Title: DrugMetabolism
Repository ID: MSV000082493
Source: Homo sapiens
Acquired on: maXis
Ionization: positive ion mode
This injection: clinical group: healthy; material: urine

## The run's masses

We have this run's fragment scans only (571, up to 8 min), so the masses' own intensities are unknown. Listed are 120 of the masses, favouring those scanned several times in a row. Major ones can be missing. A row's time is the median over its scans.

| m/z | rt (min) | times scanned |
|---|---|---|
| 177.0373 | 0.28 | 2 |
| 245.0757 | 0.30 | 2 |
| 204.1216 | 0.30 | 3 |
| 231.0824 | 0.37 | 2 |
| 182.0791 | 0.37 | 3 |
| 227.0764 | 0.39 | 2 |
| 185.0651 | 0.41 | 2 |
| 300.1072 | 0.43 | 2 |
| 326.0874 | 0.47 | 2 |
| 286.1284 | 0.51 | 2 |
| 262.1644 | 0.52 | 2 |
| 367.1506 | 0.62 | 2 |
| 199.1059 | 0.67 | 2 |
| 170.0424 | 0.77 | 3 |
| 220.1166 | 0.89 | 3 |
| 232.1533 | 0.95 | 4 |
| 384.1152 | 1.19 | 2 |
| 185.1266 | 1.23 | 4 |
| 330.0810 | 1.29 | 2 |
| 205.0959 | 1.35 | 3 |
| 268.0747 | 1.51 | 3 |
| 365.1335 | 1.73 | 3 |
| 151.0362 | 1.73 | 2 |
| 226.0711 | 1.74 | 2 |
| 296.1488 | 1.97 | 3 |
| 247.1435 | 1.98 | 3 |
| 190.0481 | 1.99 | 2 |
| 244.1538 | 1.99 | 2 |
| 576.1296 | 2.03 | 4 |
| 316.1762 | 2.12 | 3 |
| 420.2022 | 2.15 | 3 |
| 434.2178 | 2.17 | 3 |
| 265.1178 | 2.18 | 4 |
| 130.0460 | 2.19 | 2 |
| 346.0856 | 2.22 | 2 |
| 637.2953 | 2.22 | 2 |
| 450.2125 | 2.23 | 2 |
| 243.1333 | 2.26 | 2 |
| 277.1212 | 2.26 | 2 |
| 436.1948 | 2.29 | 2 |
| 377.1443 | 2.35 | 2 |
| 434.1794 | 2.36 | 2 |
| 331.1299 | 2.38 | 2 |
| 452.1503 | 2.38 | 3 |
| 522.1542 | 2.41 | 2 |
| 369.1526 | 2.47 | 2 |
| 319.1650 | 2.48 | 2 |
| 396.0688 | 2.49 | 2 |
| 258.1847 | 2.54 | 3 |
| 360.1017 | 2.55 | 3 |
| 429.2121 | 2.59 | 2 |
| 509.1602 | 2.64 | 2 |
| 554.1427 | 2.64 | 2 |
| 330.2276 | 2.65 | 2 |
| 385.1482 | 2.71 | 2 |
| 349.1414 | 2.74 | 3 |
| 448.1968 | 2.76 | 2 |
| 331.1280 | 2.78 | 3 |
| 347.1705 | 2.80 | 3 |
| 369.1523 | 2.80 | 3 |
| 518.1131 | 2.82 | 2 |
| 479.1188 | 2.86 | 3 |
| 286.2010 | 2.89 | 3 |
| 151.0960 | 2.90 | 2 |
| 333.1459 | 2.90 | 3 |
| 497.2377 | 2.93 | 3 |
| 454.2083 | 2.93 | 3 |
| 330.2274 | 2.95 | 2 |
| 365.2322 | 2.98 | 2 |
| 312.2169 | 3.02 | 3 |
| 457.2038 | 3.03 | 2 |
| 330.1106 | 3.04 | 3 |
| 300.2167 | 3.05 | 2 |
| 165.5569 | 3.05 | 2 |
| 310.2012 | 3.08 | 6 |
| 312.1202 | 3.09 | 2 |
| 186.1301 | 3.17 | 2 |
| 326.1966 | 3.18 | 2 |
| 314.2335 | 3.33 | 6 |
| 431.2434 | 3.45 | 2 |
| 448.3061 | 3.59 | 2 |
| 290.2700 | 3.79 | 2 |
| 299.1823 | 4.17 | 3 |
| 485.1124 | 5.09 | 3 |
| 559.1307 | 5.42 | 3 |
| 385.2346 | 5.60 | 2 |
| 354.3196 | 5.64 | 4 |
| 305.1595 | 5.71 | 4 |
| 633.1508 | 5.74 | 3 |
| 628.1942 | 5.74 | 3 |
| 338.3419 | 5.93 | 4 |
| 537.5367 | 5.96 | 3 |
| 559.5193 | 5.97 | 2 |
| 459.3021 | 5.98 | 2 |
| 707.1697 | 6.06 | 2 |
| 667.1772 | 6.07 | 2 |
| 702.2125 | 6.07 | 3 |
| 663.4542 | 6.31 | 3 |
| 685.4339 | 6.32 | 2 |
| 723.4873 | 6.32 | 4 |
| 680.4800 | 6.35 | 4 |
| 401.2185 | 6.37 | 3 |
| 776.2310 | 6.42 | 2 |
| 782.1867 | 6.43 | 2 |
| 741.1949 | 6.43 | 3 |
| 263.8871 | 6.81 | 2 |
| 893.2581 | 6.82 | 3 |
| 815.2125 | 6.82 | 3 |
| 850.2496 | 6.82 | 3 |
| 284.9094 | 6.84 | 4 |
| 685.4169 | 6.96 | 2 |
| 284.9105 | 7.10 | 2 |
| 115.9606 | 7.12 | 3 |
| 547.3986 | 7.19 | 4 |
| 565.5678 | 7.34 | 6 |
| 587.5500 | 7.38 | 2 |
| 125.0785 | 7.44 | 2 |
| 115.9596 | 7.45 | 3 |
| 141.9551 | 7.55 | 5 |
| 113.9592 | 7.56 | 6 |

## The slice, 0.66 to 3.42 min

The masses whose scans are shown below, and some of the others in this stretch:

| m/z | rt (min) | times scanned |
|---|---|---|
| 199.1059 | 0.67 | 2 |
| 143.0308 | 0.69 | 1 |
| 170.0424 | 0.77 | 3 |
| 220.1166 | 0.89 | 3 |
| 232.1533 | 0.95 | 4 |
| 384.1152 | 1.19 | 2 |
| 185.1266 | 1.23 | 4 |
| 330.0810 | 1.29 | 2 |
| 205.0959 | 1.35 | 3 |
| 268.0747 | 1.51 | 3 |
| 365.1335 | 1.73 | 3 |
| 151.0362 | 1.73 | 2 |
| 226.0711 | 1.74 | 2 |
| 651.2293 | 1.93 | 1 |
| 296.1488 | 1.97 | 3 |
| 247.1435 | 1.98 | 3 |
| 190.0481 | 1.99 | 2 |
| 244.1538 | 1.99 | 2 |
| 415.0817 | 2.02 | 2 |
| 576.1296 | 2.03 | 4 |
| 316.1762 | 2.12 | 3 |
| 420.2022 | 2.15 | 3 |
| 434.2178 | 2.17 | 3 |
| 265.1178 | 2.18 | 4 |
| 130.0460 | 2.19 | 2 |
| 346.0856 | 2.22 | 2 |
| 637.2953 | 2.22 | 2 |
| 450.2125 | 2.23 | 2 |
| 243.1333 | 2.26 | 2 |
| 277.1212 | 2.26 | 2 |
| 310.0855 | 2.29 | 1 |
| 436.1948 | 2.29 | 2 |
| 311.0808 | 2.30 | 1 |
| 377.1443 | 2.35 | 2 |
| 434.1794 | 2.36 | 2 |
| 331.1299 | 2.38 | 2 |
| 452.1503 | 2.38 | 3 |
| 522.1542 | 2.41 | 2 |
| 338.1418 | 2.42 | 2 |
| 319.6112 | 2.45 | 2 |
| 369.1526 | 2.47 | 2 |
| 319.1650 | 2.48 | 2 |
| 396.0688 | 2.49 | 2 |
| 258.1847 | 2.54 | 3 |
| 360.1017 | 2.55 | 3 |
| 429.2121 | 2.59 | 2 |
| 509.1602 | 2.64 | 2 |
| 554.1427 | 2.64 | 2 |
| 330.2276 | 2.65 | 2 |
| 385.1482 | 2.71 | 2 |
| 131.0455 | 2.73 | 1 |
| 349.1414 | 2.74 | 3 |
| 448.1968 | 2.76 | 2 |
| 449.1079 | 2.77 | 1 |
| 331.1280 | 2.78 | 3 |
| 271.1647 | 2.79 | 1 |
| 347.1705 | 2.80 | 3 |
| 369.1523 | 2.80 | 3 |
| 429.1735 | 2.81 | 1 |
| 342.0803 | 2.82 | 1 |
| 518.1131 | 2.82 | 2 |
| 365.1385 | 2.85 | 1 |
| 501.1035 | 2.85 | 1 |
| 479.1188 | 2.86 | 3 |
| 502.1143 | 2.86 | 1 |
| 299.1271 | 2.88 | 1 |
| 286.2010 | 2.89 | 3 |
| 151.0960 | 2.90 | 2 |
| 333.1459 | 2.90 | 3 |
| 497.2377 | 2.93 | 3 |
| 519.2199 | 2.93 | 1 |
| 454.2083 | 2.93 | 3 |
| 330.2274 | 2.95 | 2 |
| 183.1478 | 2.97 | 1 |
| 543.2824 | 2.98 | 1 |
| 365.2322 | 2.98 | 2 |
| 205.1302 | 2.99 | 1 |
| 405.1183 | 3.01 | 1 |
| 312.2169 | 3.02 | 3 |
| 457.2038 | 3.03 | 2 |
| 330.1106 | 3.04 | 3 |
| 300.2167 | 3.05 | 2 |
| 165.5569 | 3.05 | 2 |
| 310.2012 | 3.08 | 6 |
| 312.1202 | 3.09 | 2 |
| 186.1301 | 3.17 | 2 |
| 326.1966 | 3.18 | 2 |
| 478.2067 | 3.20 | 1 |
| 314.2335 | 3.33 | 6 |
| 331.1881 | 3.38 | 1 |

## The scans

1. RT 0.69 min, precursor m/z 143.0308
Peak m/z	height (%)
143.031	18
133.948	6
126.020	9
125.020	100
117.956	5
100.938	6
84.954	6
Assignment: Formula candidates: C4H6F3O2+, score 0.97. The first would be C4H5F3O2 as [M+H]+. Mass differences fit H2O to 125.020.

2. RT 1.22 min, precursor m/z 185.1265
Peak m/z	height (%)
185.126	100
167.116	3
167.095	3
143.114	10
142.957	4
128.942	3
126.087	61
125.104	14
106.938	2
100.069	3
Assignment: The ion is C9H17N2O2+. This scan alone may not settle the call.

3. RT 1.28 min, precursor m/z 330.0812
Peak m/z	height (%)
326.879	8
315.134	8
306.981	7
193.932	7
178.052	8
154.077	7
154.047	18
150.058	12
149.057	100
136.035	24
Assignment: Tentative composition C13H16NO9+. This scan alone may not settle the call.
Peak formulas, by exact mass:
  149.057: C9H9O2+

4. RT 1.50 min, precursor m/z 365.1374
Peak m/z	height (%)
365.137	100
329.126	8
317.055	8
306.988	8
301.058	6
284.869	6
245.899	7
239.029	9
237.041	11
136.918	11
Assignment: Tentative composition C20H22NaO5+. Another ion of the same compound would help confirm this.

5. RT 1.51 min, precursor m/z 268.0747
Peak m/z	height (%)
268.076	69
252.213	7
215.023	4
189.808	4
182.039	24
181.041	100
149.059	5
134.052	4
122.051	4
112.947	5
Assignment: Tentatively COc1ccc2nc(SCC(N)C(=O)O)[nH]c2c1 (C11H13N3O3S, [M+H]+). This scan alone may not settle the call.
Ranked candidates for C11H13N3O3S [M+H]+:
  COc1ccc2nc(SCC(N)C(=O)O)[nH]c2c1 (0.66)
  not listed (0.34)
Peak formulas, by exact mass:
  268.076: C11H14N3O3S+ (precursor)
  181.041: C8H9N2OS+
  149.059: C9H9O2+

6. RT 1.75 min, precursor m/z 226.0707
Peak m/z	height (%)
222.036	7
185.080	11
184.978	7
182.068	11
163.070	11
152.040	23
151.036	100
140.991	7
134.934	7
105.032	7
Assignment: Tentative composition C10H12NO5+. Much of the strong signal is not assigned to this ion.

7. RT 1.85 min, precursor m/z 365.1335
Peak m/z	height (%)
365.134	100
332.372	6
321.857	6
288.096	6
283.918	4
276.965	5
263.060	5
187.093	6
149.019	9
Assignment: Tentative composition C20H22NaO5+. Another ion of the same compound would help confirm this.

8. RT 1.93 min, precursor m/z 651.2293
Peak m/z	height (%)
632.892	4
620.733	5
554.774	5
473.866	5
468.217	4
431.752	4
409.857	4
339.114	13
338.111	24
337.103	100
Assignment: Formula candidates: C31H39O15+, score 0.31.

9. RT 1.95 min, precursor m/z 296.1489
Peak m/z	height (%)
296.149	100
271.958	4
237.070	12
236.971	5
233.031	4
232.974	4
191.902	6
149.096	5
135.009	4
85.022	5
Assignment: Tentative composition C15H22NO5+. This scan alone may not settle the call.

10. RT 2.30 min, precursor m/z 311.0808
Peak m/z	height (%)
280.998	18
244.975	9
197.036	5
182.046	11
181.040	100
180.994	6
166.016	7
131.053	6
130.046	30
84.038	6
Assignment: Formula candidates: C12H15N4O4S+, score 0.15.

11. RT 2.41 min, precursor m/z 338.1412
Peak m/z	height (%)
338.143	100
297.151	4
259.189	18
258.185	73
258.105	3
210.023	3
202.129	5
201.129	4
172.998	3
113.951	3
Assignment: C17H24NO4S+; most likely C17H23NO4S as [M+H]+. No structure assigned.
Ranked candidates for C17H23NO4S [M+H]+:
  CN1CCC23CCCCC2C1Cc1ccc(OS(=O)(=O)O)cc13 (in silico) (0.15)
  not listed (0.85)
Peak formulas, by exact mass:
  338.143: C17H24NO4S+ (precursor)
  258.185: C17H24NO+

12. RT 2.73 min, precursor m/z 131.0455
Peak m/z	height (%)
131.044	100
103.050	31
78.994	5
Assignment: C4H7N2O3+; most likely C4H6N2O3 as [M+H]+. No structure assigned. This scan alone may not settle the call.
Peak formulas, by exact mass:
  131.044: C4H7N2O3+ (precursor)
  103.050: C3H7N2O2+

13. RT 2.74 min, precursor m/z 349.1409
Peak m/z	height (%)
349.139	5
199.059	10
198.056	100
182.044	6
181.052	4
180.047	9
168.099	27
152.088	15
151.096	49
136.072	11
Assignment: Tentative composition C20H22NaO4+. Another ion of the same compound would help confirm this. Much of the strong signal is not assigned to this ion.

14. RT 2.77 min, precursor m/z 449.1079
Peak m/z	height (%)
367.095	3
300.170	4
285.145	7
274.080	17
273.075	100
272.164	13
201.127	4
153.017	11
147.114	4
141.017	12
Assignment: The ion is C21H21O11+.
Peak formulas, by exact mass:
  273.075: C15H13O5+
  153.017: C7H5O4+
  141.017: C6H5O4+

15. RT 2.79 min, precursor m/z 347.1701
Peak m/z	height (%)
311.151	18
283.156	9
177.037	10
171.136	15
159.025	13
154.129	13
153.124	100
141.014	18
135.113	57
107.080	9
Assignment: Tentative composition C16H27O8+. This scan alone may not settle the call. Much of the strong signal is not assigned to this ion.

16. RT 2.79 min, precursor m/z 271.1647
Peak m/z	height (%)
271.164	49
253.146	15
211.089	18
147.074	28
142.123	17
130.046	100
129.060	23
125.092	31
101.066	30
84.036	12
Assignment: The ion is C13H23N2O4+. This scan alone may not settle the call. Much of the strong signal is not assigned to this ion.

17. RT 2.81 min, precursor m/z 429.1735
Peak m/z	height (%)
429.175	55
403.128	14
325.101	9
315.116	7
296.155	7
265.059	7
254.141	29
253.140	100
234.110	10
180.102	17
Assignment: C18H30NaO10+; most likely C18H30O10 as [M+Na]+. No structure assigned. This scan alone may not settle the call.
Peak formulas, by exact mass:
  429.175: C18H30NaO10+ (precursor)
  253.140: C12H22NaO4+

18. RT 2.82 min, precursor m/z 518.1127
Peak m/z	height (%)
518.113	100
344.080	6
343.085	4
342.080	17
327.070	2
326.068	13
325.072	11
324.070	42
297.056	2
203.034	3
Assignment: The ion is C24H22ClFN3O7+.

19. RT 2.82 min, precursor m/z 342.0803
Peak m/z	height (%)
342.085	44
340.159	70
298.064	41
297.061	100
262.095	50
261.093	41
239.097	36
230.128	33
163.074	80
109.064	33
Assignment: Tentative composition C18H14ClFN3O+. This scan alone may not settle the call.

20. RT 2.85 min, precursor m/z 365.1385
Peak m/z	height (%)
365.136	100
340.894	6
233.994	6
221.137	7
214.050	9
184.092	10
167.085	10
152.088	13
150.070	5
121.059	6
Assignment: Unknown.

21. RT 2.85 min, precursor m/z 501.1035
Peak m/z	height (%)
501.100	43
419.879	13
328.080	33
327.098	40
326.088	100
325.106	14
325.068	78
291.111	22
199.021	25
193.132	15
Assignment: Tentative composition C22H22NaO12+. This scan alone may not settle the call.
Peak formulas, by exact mass:
  501.100: C22H22NaO12+ (precursor)
  327.098: C20H16NaO3+

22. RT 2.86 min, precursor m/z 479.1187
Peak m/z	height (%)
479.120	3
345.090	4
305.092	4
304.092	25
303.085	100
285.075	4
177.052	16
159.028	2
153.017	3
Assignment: The ion is C22H23O12+. Likely class: Flavonoids.
Peak formulas, by exact mass:
  479.120: C22H23O12+ (precursor)
  303.085: C16H15O6+

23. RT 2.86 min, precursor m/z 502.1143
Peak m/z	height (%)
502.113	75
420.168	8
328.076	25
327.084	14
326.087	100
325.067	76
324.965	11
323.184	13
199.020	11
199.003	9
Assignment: Tentatively Cc1n2c(c[n+]1C1OC(C(=O)[O-])C(O)C(O)C1O)CN=C(c1ccccc1F)c1cc(Cl)ccc1-2 (C24H21ClFN3O6, [M+H]+). This scan alone may not settle the call.
Ranked candidates for C24H21ClFN3O6 [M+H]+:
  Cc1n2c(c[n+]1C1OC(C(=O)[O-])C(O)C(O)C1O)CN=C(c1ccccc1F)c1cc(Cl)ccc1-2 (0.62)
  not listed (0.38)

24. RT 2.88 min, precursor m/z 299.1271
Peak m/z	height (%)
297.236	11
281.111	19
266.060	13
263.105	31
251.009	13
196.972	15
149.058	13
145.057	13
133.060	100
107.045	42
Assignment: The ion is C18H19O4+. Much of the strong signal is not assigned to this ion.

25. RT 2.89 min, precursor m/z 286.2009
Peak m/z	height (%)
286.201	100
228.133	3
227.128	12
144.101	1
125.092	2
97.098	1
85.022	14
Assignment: The ion is C15H28NO4+. This scan alone may not settle the call.

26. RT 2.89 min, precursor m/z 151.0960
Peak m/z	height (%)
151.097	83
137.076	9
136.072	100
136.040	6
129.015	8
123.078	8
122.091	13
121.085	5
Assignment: Tentative composition C7H11N4+.

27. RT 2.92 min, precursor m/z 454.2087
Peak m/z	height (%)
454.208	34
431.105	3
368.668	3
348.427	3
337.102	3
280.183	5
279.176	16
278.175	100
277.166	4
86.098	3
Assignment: C22H32NO9+; most likely C22H31NO9 as [M+H]+. No structure assigned. This scan alone may not settle the call.
Ranked candidates for C22H31NO9 [M+H]+:
  O=C(O)C1OC(Oc2cc(CCCCC(=O)N3CCCCC3)ccc2O)C(O)C(O)C1O (in silico) (0.07)
  O=C(O)C1OC(Oc2ccc(CCCCC(=O)N3CCCCC3)cc2O)C(O)C(O)C1O (in silico) (0.07)
  not listed (0.86)
Peak formulas, by exact mass:
  454.208: C22H32NO9+ (precursor)
  278.175: C16H24NO3+

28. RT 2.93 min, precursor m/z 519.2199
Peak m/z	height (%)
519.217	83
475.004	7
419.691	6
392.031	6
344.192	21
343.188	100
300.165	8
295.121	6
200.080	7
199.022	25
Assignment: C25H36NaO10+; most likely C25H36O10 as [M+Na]+. No structure assigned.

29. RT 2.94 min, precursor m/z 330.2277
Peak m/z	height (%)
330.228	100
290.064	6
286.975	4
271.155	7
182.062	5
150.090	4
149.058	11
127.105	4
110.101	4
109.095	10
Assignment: The ion is C17H32NO5+. This scan alone may not settle the call.

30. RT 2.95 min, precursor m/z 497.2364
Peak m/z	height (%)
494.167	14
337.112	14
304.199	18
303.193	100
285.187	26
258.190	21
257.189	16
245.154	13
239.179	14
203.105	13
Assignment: Appears at about the same time as scan 28, and the two masses fit one molecule, C25H36O10, as [M+Na]+ there and [M+H]+ here. The ion is then C25H37O10+.
Peak formulas, by exact mass:
  337.112: C13H21O10+
  303.193: C19H27O3+
  257.189: C18H25O+
  245.154: C16H21O2+
  239.179: C18H23+
  203.105: C13H15O2+

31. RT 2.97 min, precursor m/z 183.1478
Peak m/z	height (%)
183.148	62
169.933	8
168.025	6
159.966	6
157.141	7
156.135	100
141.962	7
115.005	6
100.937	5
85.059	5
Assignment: The ion is C10H19N2O+. This scan alone may not settle the call. Much of the strong signal is not assigned to this ion.

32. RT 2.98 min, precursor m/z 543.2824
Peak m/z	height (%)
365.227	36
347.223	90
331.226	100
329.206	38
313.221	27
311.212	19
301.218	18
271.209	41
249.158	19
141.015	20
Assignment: C27H43O11+; most likely C27H42O11 as [M+H]+. No structure assigned. Likely class: Steroids and steroid derivatives.
Ranked candidates for C27H42O11 [M+H]+:
  CC12CCC(OC3OC(C(=O)O)C(O)C(O)C3O)CC1CCC1C2C(=O)CC2(C)C1CCC2(O)C(O)CO (0.15)
  Cortolone-3-glucuronide, CC12CC(OC3OC(C(=O)O)C(O)C(O)C3O)CCC1CCC1C2C(=O)CC2(C)C1CCC2(O)C(O)CO (0.10)
  CC12CCC(O)CC1CCC1C2C(O)CC2(C)C1CCC2(O)C(=O)COC1OC(C(=O)O)C(O)C(O)C1O (0.04)
  not listed (0.71)
Peak formulas, by exact mass:
  365.227: C21H33O5+
  347.223: C21H31O4+
  331.226: C21H31O3+
  301.218: C20H29O2+

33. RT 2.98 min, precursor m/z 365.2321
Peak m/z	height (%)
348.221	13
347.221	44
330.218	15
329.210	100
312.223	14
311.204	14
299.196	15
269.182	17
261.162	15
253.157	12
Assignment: C21H33O5+; most likely C21H32O5 as [M+H]+. No structure assigned.
Ranked candidates for C21H32O5 [M+H]+:
  Tetrahydrocortisone, CC12CCC(O)CC1CCC1C2C(=O)CC2(C)C1CCC2(O)C(=O)CO (0.24)
  not listed (0.76)
Peak formulas, by exact mass:
  347.221: C21H31O4+
  329.210: C21H29O3+
  261.162: C20H21+
  253.157: C18H21O+

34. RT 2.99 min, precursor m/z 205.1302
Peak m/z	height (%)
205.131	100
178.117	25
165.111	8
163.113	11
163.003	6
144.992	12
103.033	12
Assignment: The ion is C10H18N2NaO+. This scan alone may not settle the call.

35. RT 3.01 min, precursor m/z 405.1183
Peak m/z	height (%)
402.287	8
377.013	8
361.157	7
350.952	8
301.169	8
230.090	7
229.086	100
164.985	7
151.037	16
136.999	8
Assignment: Tentative composition C20H21O9+.
Ranked candidates for C20H20O9 [M+H]+:
  Resveratrol-3-O-glucuronide, O=C(O)C1OC(Oc2cc(O)cc(C=Cc3ccc(O)cc3)c2)C(O)C(O)C1O (0.35)
  Resveratrol 4'-O-glucuronide, O=C(O)C1OC(Oc2ccc(C=Cc3cc(O)cc(O)c3)cc2)C(O)C(O)C1O (0.05)
  not listed (0.60)
Peak formulas, by exact mass:
  229.086: C14H13O3+
  151.037: C8H7O3+

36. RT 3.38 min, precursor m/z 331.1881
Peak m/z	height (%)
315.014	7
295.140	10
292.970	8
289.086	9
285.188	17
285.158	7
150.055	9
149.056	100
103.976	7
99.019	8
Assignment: The ion is C18H28NaO4+. Another ion of the same compound would help confirm this.
Peak formulas, by exact mass:
  149.056: C7H10NaO2+

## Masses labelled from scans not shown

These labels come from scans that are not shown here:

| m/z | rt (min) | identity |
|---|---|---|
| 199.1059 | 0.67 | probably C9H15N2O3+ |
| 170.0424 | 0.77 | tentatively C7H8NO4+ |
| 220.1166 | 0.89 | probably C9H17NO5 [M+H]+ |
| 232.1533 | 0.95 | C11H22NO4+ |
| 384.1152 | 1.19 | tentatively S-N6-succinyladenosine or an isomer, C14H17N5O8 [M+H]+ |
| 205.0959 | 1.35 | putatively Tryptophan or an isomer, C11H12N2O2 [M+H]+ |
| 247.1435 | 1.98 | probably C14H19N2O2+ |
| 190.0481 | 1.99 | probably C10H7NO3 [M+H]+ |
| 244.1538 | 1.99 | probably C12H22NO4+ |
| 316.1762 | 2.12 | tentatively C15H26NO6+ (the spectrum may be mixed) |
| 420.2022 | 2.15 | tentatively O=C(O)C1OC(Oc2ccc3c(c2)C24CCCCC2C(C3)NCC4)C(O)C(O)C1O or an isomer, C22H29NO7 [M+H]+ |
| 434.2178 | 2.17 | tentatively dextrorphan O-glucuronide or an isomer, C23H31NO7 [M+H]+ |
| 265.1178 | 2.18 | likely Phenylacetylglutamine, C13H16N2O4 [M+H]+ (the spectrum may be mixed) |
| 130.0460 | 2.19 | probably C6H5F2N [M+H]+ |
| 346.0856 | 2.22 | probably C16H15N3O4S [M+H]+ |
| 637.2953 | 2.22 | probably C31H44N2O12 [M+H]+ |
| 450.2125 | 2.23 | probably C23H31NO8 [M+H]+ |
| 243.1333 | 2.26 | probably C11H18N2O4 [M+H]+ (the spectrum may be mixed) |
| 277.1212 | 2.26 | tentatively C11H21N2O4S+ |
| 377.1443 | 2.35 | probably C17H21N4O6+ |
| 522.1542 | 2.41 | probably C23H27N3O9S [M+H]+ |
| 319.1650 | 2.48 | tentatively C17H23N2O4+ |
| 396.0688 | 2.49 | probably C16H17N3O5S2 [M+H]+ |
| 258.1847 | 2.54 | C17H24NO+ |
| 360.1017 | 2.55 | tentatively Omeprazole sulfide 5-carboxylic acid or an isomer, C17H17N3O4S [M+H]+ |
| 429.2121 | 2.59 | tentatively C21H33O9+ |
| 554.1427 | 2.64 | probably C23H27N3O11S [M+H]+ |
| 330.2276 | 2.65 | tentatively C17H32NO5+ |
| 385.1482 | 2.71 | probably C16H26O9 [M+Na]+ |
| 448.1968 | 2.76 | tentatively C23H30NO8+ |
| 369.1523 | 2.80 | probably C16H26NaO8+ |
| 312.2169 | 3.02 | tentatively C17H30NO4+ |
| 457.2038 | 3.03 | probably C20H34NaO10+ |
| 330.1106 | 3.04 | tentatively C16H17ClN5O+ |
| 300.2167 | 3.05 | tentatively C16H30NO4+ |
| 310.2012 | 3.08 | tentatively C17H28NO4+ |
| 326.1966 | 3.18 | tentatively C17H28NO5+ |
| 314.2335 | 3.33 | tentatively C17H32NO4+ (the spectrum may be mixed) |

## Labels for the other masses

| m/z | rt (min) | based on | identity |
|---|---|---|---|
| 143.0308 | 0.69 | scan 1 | unknown |
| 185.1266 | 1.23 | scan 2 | probably C9H17N2O2+ |
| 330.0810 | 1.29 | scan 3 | tentatively C13H16NO9+ |
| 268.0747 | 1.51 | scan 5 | tentatively COc1ccc2nc(SCC(N)C(=O)O)[nH]c2c1, C11H13N3O3S [M+H]+ |
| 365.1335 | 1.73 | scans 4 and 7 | tentatively C20H22NaO5+ |
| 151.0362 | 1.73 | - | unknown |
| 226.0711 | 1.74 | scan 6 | tentatively C10H12NO5+ (the spectrum may be mixed) |
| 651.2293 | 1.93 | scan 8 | unknown |
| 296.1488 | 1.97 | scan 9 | tentatively C15H22NO5+ |
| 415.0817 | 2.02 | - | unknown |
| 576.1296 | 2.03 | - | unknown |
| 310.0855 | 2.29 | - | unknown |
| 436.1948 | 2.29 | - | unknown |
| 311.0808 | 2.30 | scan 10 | unknown |
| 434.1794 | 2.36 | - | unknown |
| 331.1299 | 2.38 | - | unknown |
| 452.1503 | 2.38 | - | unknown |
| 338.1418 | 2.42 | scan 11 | probably C17H23NO4S [M+H]+ |
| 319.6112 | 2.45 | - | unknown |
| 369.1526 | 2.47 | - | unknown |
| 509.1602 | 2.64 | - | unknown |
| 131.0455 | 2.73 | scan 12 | probably C4H6N2O3 [M+H]+ |
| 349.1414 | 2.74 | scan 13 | tentatively C20H22NaO4+ (the spectrum may be mixed) |
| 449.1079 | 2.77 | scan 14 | C21H21O11+ |
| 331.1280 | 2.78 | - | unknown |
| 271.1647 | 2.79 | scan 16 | probably C13H23N2O4+ (the spectrum may be mixed) |
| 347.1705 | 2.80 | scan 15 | tentatively C16H27O8+ (the spectrum may be mixed) |
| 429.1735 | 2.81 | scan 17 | probably C18H30O10 [M+Na]+ |
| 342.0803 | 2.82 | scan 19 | tentatively C18H14ClFN3O+ |
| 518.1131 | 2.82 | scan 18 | probably C24H22ClFN3O7+ |
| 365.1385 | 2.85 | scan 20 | unknown |
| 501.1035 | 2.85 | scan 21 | tentatively C22H22NaO12+ |
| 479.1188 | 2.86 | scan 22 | C22H23O12+ |
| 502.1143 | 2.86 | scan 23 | tentatively Cc1n2c(c[n+]1C1OC(C(=O)[O-])C(O)C(O)C1O)CN=C(c1ccccc1F)c1cc(Cl)ccc1-2, C24H21ClFN3O6 [M+H]+ |
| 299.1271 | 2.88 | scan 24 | probably C18H19O4+ (the spectrum may be mixed) |
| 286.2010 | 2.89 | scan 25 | probably C15H28NO4+ |
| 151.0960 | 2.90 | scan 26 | tentatively C7H11N4+ |
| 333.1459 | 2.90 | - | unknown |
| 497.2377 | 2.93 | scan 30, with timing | probably [M+H]+ of the molecule that gives 519.2199 (C25H36O10) |
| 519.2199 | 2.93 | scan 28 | probably C25H36O10 [M+Na]+ |
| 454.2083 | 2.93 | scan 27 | probably C22H31NO9 [M+H]+ |
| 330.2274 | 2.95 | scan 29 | probably C17H32NO5+ |
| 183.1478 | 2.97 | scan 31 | probably C10H19N2O+ (the spectrum may be mixed) |
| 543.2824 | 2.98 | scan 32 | probably C27H42O11 [M+H]+ |
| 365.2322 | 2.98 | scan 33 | probably C21H32O5 [M+H]+ |
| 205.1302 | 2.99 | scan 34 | probably C10H18N2NaO+ |
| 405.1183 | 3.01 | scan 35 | tentatively C20H21O9+ |
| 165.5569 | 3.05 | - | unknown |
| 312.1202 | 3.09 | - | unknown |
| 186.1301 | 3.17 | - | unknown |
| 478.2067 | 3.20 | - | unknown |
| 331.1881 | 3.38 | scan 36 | probably C18H28NaO4+ |

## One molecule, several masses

- At 2.93 min, 2 masses probably come from one molecule, C25H36O10: 519.2199 [M+Na]+ and 497.2377 [M+H]+.